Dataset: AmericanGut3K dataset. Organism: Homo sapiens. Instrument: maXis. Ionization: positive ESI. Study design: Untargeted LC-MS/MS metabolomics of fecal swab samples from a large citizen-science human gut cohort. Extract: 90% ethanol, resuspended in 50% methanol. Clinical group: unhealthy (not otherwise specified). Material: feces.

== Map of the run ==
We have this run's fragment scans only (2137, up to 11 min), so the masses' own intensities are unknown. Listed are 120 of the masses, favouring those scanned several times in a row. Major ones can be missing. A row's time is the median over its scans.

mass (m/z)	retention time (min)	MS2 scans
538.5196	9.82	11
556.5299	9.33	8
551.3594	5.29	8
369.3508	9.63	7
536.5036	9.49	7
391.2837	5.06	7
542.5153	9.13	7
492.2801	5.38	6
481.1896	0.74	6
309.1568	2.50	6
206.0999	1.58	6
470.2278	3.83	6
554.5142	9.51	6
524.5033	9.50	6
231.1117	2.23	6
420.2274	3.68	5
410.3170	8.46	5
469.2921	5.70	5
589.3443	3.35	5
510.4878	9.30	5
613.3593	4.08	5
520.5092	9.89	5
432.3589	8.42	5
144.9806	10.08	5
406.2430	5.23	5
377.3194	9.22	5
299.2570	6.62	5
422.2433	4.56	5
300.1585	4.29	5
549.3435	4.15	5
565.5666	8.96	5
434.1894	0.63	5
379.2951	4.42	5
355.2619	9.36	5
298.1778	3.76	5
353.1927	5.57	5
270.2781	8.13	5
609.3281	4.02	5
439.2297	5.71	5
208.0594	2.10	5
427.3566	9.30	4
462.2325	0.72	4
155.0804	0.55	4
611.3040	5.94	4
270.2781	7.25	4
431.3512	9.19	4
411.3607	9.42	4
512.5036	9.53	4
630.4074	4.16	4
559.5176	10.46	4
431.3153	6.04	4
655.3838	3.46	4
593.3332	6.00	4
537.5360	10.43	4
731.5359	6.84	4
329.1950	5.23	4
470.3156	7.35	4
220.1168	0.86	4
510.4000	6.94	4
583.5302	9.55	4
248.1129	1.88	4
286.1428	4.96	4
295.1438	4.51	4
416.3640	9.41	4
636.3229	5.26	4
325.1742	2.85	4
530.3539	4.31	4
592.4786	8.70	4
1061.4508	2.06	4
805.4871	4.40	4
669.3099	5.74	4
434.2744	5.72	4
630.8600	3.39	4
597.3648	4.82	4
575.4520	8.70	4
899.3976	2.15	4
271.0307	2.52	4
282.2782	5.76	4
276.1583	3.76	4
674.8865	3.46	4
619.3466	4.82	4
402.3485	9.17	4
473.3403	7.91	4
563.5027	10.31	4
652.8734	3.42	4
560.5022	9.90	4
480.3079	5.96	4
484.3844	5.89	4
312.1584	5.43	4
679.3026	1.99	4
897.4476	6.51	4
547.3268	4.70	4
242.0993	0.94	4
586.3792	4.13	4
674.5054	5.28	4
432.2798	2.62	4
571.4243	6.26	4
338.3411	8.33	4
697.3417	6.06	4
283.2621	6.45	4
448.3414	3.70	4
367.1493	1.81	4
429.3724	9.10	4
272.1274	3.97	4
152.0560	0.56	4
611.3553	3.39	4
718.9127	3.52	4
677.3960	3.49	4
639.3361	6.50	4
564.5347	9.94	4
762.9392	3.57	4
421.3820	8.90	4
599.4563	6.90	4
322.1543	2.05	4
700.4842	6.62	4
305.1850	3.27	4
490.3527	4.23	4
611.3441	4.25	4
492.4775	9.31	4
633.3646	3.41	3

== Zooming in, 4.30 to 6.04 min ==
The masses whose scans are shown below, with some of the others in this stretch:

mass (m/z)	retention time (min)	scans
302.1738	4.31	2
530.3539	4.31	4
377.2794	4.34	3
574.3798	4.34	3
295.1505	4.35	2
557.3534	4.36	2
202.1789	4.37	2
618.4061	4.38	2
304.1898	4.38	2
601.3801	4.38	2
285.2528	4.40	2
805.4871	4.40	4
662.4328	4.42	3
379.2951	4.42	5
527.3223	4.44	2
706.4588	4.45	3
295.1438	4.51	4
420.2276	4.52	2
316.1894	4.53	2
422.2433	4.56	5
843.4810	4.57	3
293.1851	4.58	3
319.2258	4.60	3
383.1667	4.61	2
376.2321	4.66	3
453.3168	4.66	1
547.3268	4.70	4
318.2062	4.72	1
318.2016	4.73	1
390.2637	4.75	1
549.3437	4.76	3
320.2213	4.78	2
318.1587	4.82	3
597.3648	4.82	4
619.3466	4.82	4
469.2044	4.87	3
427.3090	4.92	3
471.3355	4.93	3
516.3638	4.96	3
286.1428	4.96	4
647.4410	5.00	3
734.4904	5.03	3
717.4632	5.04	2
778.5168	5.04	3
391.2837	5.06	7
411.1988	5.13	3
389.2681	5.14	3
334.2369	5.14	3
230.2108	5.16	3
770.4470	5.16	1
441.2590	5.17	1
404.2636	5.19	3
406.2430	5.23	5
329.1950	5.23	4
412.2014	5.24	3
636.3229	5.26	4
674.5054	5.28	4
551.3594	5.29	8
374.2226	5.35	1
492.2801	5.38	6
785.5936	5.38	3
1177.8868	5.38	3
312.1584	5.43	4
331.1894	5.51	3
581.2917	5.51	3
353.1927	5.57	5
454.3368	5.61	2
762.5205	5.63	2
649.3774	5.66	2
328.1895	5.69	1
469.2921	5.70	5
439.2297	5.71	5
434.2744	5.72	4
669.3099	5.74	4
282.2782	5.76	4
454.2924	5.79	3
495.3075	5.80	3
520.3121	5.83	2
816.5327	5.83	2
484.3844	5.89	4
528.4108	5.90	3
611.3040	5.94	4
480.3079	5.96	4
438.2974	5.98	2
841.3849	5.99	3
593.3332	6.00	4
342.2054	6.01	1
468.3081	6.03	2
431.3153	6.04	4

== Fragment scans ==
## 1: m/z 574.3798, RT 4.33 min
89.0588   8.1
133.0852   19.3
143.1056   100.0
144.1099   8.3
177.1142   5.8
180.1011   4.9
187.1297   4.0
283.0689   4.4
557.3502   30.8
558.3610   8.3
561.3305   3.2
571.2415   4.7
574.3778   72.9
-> Tentatively CCCCCC(=O)OCCOCCOCCOCCOCCOCCOCCOCCOCCOCCO (C26H52O12, [M+NH4]+). Estimated probability 0.68. Likely class: Fatty Acyls.
Peak formulas, by exact mass:
  89.0588: C4H9O2+
  133.0852: C6H13O3+
  143.1056: C8H15O2+
  180.1011: C10H14NO2+
  557.3502: C26H53O12+ (NH3 lost)
  574.3778: C26H56NO12+ precursor
Structure candidates for C26H52O12 [M+NH4]+, most likely first:
  CCCCCC(=O)OCCOCCOCCOCCOCCOCCOCCOCCOCCOCCO, p=68%
  CCC(C)(C)C(=O)OCCOCCOCCOCCOCCOCCOCCOCCOCCOCCO, p=4%
  not listed, p=28%

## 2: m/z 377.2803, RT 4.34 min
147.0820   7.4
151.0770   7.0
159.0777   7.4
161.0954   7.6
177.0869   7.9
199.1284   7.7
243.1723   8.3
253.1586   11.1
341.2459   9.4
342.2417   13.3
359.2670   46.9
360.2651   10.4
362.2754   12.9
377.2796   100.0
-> Ion formula probably C22H37N2O3+.

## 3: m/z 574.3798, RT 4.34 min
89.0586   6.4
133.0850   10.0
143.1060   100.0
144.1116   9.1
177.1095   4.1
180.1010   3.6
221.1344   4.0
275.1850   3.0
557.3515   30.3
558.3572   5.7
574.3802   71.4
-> Tentatively CCCCCC(=O)OCCOCCOCCOCCOCCOCCOCCOCCOCCOCCO (C26H52O12, [M+NH4]+). Estimated probability 0.70. Likely class: Fatty Acyls.
Peak formulas, by exact mass:
  89.0586: C4H9O2+
  133.0850: C6H13O3+
  143.1060: C8H15O2+
  557.3515: C26H53O12+ (NH3 lost)
  574.3802: C26H56NO12+ precursor
Structure candidates for C26H52O12 [M+NH4]+, most likely first:
  CCCCCC(=O)OCCOCCOCCOCCOCCOCCOCCOCCOCCOCCO, p=70%
  CCC(C)(C)C(=O)OCCOCCOCCOCCOCCOCCOCCOCCOCCOCCO, p=4%
  not listed, p=26%

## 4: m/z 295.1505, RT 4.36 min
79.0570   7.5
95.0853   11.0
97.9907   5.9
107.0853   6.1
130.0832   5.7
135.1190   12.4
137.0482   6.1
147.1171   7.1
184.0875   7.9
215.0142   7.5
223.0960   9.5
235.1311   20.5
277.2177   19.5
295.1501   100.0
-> Ion formula probably C14H24NaO5+.

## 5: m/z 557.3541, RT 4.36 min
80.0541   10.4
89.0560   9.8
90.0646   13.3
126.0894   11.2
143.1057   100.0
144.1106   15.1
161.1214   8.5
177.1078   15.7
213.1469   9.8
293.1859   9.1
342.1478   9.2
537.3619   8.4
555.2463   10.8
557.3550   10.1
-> Elutes with scan 1, and the two masses fit one molecule, C26H52O12, as [M+NH4]+ there and [M+H]+ here. The ion is then C26H53O12+.
Peak formulas, by exact mass:
  143.1057: C8H15O2+
  213.1469: C12H21O3+
  557.3550: C26H53O12+ precursor

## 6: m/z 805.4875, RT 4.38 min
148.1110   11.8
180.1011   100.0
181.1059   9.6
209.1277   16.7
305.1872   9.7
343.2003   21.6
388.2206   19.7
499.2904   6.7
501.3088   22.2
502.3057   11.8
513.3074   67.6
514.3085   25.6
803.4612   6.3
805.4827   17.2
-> Ion formula probably C48H69O10+. This scan alone may not settle the call.

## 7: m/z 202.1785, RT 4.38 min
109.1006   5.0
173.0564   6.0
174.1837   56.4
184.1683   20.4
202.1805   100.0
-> Ion formula probably C11H24NO2+. This scan alone may not settle the call. Estimated probability 0.69.
Peak formulas, by exact mass:
  109.1006: C8H13+
  174.1837: C10H24NO+ (CO lost)
  184.1683: C11H22NO+ (H2O lost)
  202.1805: C11H24NO2+ precursor

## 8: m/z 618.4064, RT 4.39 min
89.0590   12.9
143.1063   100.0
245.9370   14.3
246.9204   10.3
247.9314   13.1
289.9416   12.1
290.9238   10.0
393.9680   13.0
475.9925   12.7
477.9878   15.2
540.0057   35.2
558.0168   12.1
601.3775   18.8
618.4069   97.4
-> Losses from the precursor: NH3 to 601.3775. Small ions: 143.1063 C8H15O2+, 89.0590 C4H9O2+.

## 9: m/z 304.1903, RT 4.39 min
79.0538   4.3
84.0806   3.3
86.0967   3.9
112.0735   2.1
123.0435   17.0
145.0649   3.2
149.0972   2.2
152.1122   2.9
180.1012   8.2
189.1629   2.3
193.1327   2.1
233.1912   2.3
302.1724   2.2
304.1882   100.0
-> Ion formula probably C18H26NO3+. Estimated probability 0.83.
Peak formulas, by exact mass:
  79.0538: C6H7+
  84.0806: C5H10N+
  86.0967: C5H12N+
  123.0435: C7H7O2+
  145.0649: C10H9O+
  180.1012: C10H14NO2+
  189.1629: C14H21+
  304.1882: C18H26NO3+ precursor

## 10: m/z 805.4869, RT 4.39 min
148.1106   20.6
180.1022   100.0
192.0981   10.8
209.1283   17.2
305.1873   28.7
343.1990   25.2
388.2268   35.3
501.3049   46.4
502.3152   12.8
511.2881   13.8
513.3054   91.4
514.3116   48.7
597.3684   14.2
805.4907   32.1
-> Ion formula probably C48H69O10+. This scan alone may not settle the call. Estimated probability 0.81.
Peak formulas, by exact mass:
  305.1873: C22H25O+
  501.3049: C26H45O9+
  511.2881: C27H43O9+
  513.3054: C27H45O9+
  514.3116: C27H46O9+•
  805.4907: C48H69O10+ precursor

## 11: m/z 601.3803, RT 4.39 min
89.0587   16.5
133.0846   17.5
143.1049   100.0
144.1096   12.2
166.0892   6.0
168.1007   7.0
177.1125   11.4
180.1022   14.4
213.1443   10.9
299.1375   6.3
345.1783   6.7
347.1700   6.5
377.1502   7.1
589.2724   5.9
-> Ion formula probably C28H57O13+. This scan alone may not settle the call. Much of the strong signal is not assigned to this ion.

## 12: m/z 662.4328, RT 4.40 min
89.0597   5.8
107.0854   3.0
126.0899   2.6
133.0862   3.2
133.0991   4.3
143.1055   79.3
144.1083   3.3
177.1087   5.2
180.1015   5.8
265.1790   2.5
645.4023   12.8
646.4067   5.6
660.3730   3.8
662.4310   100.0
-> Tentatively CCCCCC(=O)OCCOCCOCCOCCOCCOCCOCCOCCOCCOCCOCCOCCO (C30H60O14, [M+NH4]+). Estimated probability 0.66. Likely class: Fatty Acyls.
Peak formulas, by exact mass:
  89.0597: C4H9O2+
  133.0862: C6H13O3+
  143.1055: C8H15O2+
  180.1015: C10H14NO2+
  645.4023: C30H61O14+ (NH3 lost)
  662.4310: C30H64NO14+ precursor
Structure candidates for C30H60O14 [M+NH4]+, most likely first:
  CCCCCC(=O)OCCOCCOCCOCCOCCOCCOCCOCCOCCOCCOCCOCCO, p=66%
  not listed, p=34%

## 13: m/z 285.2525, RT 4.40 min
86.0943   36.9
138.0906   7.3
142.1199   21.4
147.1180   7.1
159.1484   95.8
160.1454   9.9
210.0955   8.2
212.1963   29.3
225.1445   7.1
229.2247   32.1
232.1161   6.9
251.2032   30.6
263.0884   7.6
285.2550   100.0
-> Small ions: 159.1484 C8H19N2O+.

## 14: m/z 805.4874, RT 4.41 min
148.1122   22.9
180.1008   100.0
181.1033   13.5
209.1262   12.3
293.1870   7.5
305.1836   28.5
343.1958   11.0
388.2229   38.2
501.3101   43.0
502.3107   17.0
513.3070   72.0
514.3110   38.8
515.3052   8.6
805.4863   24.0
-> Ion formula probably C48H69O10+. This ion alone may not settle the call.

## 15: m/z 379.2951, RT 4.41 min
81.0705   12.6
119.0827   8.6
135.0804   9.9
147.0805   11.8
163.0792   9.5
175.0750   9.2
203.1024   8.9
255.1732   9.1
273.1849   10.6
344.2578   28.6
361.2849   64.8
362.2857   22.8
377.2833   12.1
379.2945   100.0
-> Ion formula probably C22H39N2O3+. Estimated probability 0.57.
Peak formulas, by exact mass:
  135.0804: C9H11O+
  147.0805: C10H11O+
  175.0750: C11H11O2+
  344.2578: C22H34NO2+ (H2O + NH3 lost)
  361.2849: C22H37N2O2+ (H2O lost)
  379.2945: C22H39N2O3+ precursor

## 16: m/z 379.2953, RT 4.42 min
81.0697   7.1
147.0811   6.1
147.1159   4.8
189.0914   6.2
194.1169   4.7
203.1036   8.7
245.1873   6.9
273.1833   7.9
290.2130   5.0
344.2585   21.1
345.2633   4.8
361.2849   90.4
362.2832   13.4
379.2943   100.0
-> Likely formula C22H38N2O3 ([M+H]+, ion C22H39N2O3+). Estimated probability 0.77.
Peak formulas, by exact mass:
  81.0697: C6H9+
  147.1159: C11H15+
  194.1169: C11H16NO2+
  344.2585: C22H34NO2+ (H2O + NH3 lost)
  361.2849: C22H37N2O2+ (H2O lost)

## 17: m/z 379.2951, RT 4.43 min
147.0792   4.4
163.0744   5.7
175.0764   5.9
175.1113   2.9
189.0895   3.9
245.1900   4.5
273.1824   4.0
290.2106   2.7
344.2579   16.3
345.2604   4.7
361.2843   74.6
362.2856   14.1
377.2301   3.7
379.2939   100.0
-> Likely formula C22H38N2O3 ([M+H]+, ion C22H39N2O3+). Estimated probability 0.79.
Peak formulas, by exact mass:
  147.0792: C10H11O+
  163.0744: C10H11O2+
  189.0895: C12H13O2+
  245.1900: C17H25O+
  344.2579: C22H34NO2+ (H2O + NH3 lost)
  361.2843: C22H37N2O2+ (H2O lost)
  379.2939: C22H39N2O3+ precursor

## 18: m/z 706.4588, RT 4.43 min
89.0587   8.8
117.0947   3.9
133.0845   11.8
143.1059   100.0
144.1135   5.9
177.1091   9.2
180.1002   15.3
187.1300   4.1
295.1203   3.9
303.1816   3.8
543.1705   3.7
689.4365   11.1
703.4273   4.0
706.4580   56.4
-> Ion formula probably C32H68NO15+. This scan alone may not settle the call. Estimated probability 0.79.
Peak formulas, by exact mass:
  89.0587: C4H9O2+
  133.0845: C6H13O3+
  143.1059: C8H15O2+
  180.1002: C10H14NO2+
  706.4580: C32H68NO15+ precursor

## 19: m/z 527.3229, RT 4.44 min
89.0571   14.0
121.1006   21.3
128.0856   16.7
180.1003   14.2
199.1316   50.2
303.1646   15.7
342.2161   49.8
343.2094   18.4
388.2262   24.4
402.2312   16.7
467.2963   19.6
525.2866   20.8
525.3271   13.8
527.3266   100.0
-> Small ions: 121.1006 C9H13+.

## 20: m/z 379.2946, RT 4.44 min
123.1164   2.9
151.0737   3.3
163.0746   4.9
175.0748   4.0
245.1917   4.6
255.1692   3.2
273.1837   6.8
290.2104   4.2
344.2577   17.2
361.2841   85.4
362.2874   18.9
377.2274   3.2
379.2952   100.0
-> Likely formula C22H38N2O3 ([M+H]+, ion C22H39N2O3+). Estimated probability 0.79.
Peak formulas, by exact mass:
  163.0746: C10H11O2+
  175.0748: C11H11O2+
  290.2104: C18H28NO2+ (C4H11NO lost)
  344.2577: C22H34NO2+ (H2O + NH3 lost)
  361.2841: C22H37N2O2+ (H2O lost)
  379.2952: C22H39N2O3+ precursor

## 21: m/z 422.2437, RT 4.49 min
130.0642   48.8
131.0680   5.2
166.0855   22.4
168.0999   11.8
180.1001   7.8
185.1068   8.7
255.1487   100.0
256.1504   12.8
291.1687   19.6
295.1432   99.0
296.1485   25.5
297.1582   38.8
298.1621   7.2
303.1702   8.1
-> Likely formula C25H31N3O3 ([M+H]+, ion C25H32N3O3+). This scan alone may not settle the call. Estimated probability 0.83.
Peak formulas, by exact mass:
  130.0642: C9H8N+
  166.0855: C9H12NO2+
  180.1001: C10H14NO2+
  185.1068: C12H13N2+
  255.1487: C16H19N2O+
  291.1687: C16H23N2O3+
  295.1432: C18H19N2O2+
  297.1582: C18H21N2O2+
  303.1702: C17H23N2O3+

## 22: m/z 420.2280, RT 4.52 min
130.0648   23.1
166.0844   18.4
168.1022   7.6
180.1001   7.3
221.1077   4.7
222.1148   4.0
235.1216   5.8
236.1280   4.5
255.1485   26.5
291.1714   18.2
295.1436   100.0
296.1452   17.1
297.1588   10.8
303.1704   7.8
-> Likely formula C25H29N3O3 ([M+H]+, ion C25H30N3O3+). This scan alone may not settle the call. Estimated probability 0.74.
Peak formulas, by exact mass:
  130.0648: C9H8N+
  180.1001: C10H14NO2+
  235.1216: C16H15N2+
  236.1280: C13H18NO3+
  255.1485: C16H19N2O+
  295.1436: C18H19N2O2+
  297.1588: C18H21N2O2+
  303.1704: C17H23N2O3+

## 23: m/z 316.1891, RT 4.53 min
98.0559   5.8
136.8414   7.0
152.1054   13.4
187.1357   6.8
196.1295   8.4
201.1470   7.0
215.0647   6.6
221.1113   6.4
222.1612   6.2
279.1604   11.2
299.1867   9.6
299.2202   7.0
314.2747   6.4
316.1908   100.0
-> Ion formula probably C19H26NO3+.

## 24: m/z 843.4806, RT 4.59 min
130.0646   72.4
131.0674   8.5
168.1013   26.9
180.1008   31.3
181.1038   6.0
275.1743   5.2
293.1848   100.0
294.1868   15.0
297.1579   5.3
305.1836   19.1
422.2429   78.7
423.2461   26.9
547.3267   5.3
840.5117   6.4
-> Comes out with scan 21, and together they fit one molecule, C25H31N3O3, as [M+H]+ there and [2M+H]+ here. The ion is then C50H63N6O6+.
Peak formulas, by exact mass:
  130.0646: C9H8N+
  168.1013: C9H14NO2+
  180.1008: C10H14NO2+
  275.1743: C16H23N2O2+
  293.1848: C16H25N2O3+
  297.1579: C18H21N2O2+
  305.1836: C17H25N2O3+
  422.2429: C25H32N3O3+

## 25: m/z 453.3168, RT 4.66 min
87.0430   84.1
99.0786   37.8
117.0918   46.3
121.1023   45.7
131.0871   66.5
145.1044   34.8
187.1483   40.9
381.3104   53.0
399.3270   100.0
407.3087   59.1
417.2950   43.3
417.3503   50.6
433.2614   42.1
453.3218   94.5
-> Losses from the precursor: 2 H2O to 417.2950, CH2O2 to 407.3087. Small ions: 87.0430 C4H7O2+.

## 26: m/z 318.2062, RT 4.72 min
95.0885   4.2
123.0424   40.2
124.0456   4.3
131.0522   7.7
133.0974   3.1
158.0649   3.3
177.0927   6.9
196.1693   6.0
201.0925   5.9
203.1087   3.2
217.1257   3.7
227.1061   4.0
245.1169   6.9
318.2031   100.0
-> Ion formula probably C19H28NO3+.

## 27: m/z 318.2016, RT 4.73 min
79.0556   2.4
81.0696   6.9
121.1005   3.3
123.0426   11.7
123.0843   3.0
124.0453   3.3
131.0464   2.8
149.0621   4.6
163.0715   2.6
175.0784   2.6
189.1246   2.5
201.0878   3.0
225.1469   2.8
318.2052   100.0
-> Small ions: 121.1005 C9H13+, 81.0696 C6H9+.

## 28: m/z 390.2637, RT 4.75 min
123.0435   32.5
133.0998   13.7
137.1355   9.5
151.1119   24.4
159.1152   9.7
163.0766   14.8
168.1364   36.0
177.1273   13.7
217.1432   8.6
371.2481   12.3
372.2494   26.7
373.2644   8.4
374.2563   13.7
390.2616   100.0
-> Ion formula probably C23H36NO4+.

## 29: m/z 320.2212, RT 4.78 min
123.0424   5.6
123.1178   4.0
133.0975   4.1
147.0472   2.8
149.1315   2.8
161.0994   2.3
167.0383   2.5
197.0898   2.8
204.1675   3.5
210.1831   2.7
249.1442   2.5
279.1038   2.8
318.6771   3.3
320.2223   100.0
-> Ion formula probably C19H30NO3+.

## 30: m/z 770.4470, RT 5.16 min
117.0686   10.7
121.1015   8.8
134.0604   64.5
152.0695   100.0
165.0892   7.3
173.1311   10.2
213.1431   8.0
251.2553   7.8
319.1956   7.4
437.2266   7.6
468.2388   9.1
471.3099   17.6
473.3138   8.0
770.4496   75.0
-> Ion formula probably C34H69NNaO16+. This ion alone may not settle the call. Estimated probability 0.89.
Peak formulas, by exact mass:
  117.0686: C9H9+
  121.1015: C9H13+
  152.0695: C8H10NO2+
  173.1311: C13H17+
  468.2388: C18H39NNaO11+
  770.4496: C34H69NNaO16+ precursor

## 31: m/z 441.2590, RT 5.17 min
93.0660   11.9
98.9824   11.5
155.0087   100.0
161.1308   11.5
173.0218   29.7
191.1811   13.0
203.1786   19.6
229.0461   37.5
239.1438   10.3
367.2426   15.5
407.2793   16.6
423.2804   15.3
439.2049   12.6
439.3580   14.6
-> Ion formula probably C20H42O8P+. This scan alone may not settle the call. Estimated probability 0.66.
Peak formulas, by exact mass:
  155.0087: C3H8O5P+
  161.1308: C12H17+
  203.1786: C15H23+
  229.0461: C6H14O7P+

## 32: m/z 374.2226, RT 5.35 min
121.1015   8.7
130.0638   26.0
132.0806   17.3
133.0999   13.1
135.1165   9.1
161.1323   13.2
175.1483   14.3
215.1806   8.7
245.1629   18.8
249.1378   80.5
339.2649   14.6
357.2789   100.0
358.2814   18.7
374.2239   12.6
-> Small ions: 161.1323 C12H17+, 135.1165 C10H15+, 133.0999 C10H13+, 132.0806 C9H10N+, 130.0638 C9H8N+. Commonly read as 130.0638 (indole methylene), though other structures fit.

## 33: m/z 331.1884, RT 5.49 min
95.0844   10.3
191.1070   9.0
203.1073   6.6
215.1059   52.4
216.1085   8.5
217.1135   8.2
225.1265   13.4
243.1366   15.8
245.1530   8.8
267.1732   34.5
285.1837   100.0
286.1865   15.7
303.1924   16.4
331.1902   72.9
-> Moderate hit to carnosol, CC(C)c1cc2c(c(O)c1O)C13CCCC(C)(C)C1CC2OC3=O; C20H26O4 as [M+H]+. The formula is firmer than the structure. Class: Lipids and lipid-like molecules > Prenol lipids.
Peak formulas, by exact mass:
  215.1059: C14H15O2+
  225.1265: C16H17O+
  243.1366: C16H19O2+ (C4H8O2 lost)
  245.1530: C16H21O2+ (C4H6O2 lost)
  267.1732: C19H23O+ (CH2O2 + H2O lost)
  285.1837: C19H25O2+ (CH2O2 lost)
  303.1924: C19H27O3+ (CO lost)
  331.1902: C20H27O4+ precursor

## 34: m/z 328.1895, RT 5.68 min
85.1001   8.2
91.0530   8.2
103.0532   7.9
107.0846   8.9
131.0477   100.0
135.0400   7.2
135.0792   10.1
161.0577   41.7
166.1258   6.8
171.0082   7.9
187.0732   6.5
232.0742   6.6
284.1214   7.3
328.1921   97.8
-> Small ions: 107.0846 C8H11+, 103.0532 C8H7+, 91.0530 C7H7+, 85.1001 C6H13+.

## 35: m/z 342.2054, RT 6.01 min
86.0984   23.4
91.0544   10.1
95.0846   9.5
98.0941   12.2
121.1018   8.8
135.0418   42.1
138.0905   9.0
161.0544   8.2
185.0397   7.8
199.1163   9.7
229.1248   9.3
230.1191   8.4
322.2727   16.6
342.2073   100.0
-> Small ions: 95.0846 C7H11+, 91.0544 C7H7+. Commonly read as 91.0544 (benzyl or tropylium), though other structures fit.

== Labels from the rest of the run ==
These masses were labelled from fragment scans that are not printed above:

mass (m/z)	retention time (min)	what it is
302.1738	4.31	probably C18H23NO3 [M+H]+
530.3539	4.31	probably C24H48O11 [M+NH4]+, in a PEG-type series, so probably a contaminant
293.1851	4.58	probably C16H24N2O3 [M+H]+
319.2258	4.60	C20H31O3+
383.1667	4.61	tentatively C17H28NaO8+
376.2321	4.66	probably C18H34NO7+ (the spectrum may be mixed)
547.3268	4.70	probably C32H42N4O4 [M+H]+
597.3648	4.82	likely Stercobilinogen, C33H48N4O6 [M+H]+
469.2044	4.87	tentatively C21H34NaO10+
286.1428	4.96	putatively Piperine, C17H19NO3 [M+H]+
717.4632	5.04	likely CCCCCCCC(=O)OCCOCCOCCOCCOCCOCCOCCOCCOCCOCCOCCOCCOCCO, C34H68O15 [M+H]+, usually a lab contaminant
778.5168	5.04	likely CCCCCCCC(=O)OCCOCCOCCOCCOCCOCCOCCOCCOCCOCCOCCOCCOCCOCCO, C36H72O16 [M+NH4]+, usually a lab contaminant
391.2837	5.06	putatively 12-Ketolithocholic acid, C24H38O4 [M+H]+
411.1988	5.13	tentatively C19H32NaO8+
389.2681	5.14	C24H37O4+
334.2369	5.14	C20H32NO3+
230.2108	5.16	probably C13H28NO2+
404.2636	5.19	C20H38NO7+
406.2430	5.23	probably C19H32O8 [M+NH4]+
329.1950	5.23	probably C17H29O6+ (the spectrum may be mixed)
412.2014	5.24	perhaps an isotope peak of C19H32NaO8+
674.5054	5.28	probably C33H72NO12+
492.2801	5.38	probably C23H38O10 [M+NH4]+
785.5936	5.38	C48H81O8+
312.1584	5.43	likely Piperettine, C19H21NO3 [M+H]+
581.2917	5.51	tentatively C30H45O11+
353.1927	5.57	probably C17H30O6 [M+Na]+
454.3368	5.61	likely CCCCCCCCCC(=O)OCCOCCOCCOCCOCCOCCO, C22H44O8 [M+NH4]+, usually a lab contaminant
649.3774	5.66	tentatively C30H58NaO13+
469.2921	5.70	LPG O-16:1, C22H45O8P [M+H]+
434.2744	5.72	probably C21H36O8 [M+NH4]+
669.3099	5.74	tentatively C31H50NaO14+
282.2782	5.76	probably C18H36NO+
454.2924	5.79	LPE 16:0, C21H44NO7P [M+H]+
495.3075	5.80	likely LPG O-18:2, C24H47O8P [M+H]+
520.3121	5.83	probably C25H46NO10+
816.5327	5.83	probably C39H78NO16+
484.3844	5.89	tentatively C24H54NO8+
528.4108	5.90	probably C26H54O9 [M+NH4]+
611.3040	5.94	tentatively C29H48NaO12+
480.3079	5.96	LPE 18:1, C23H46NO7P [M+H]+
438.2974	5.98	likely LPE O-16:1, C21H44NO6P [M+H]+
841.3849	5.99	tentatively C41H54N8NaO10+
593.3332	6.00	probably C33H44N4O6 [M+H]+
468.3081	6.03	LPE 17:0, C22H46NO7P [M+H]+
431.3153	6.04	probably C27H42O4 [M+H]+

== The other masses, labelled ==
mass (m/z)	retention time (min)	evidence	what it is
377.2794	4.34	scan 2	tentatively C22H37N2O3+
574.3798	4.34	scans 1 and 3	tentatively CCCCCC(=O)OCCOCCOCCOCCOCCOCCOCCOCCOCCOCCO, C26H52O12 [M+NH4]+, usually a lab contaminant
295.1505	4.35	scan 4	tentatively C14H24NaO5+
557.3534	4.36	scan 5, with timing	probably [M+H]+ of the molecule that gives 574.3798 (tentatively CCCCCC(=O)OCCOCCOCCOCCOCCOCCOCCOCCOCCOCCO), usually a lab contaminant
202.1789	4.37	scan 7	tentatively C11H24NO2+
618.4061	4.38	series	likely an ethoxylated polymer, one of a series 44.026 Da apart in neutral mass
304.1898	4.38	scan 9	tentatively C18H26NO3+
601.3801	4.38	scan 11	tentatively C28H57O13+ (the spectrum may be mixed), in a PEG-type series, so probably a contaminant
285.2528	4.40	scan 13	unknown
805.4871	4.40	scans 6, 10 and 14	tentatively C48H69O10+
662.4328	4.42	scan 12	tentatively CCCCCC(=O)OCCOCCOCCOCCOCCOCCOCCOCCOCCOCCOCCOCCO, C30H60O14 [M+NH4]+, usually a lab contaminant
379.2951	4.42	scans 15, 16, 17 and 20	probably C22H38N2O3 [M+H]+
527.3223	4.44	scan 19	unknown
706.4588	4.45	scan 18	tentatively C32H68NO15+, in a PEG-type series, so probably a contaminant
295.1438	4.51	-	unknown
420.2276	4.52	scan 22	probably C25H29N3O3 [M+H]+
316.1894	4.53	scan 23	tentatively C19H26NO3+
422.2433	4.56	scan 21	probably C25H31N3O3 [M+H]+
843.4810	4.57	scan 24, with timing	probably [2M+H]+ of the molecule that gives 422.2433 (C25H31N3O3)
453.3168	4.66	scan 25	unknown
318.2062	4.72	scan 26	tentatively C19H28NO3+
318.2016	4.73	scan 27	unknown
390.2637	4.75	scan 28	tentatively C23H36NO4+
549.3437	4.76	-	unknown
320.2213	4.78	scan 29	tentatively C19H30NO3+
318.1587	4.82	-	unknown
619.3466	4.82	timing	probably [M+Na]+ of the molecule that gives 597.3648 (likely Stercobilinogen)
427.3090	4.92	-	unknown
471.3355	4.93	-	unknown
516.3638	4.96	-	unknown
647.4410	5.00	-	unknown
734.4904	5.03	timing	probably [M+NH4]+ of the molecule that gives 717.4632 (C34H68O15), usually a lab contaminant
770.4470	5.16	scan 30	tentatively C34H69NNaO16+
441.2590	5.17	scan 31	tentatively C20H42O8P+
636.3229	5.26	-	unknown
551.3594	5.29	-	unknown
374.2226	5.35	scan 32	unknown
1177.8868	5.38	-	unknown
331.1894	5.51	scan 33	tentatively carnosol or an isomer, C20H26O4 [M+H]+
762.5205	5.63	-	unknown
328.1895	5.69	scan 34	unknown
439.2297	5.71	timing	probably [M+Na]+ of the molecule that gives 434.2744 (C21H36O8)
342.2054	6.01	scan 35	unknown

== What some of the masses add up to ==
- At 4.34 min, 2 masses probably come from one molecule, tentatively CCCCCC(=O)OCCOCCOCCOCCOCCOCCOCCOCCOCCOCCO (C26H52O12), usually a lab contaminant: 574.3798 [M+NH4]+ and 557.3534 [M+H]+.
- At 4.56 min, 2 masses probably come from one molecule, C25H31N3O3: 422.2433 [M+H]+ and 843.4810 [2M+H]+.
- At 4.82 min, 2 masses probably come from one molecule, likely Stercobilinogen (C33H48N4O6): 597.3648 [M+H]+ and 619.3466 [M+Na]+.
- At 5.04 min, 2 masses probably come from one molecule, likely CCCCCCCC(=O)OCCOCCOCCOCCOCCOCCOCCOCCOCCOCCOCCOCCOCCO (C34H68O15), usually a lab contaminant: 717.4632 [M+H]+ and 734.4904 [M+NH4]+.
- At 5.72 min, 2 masses probably come from one molecule, C21H36O8: 434.2744 [M+NH4]+ and 439.2297 [M+Na]+.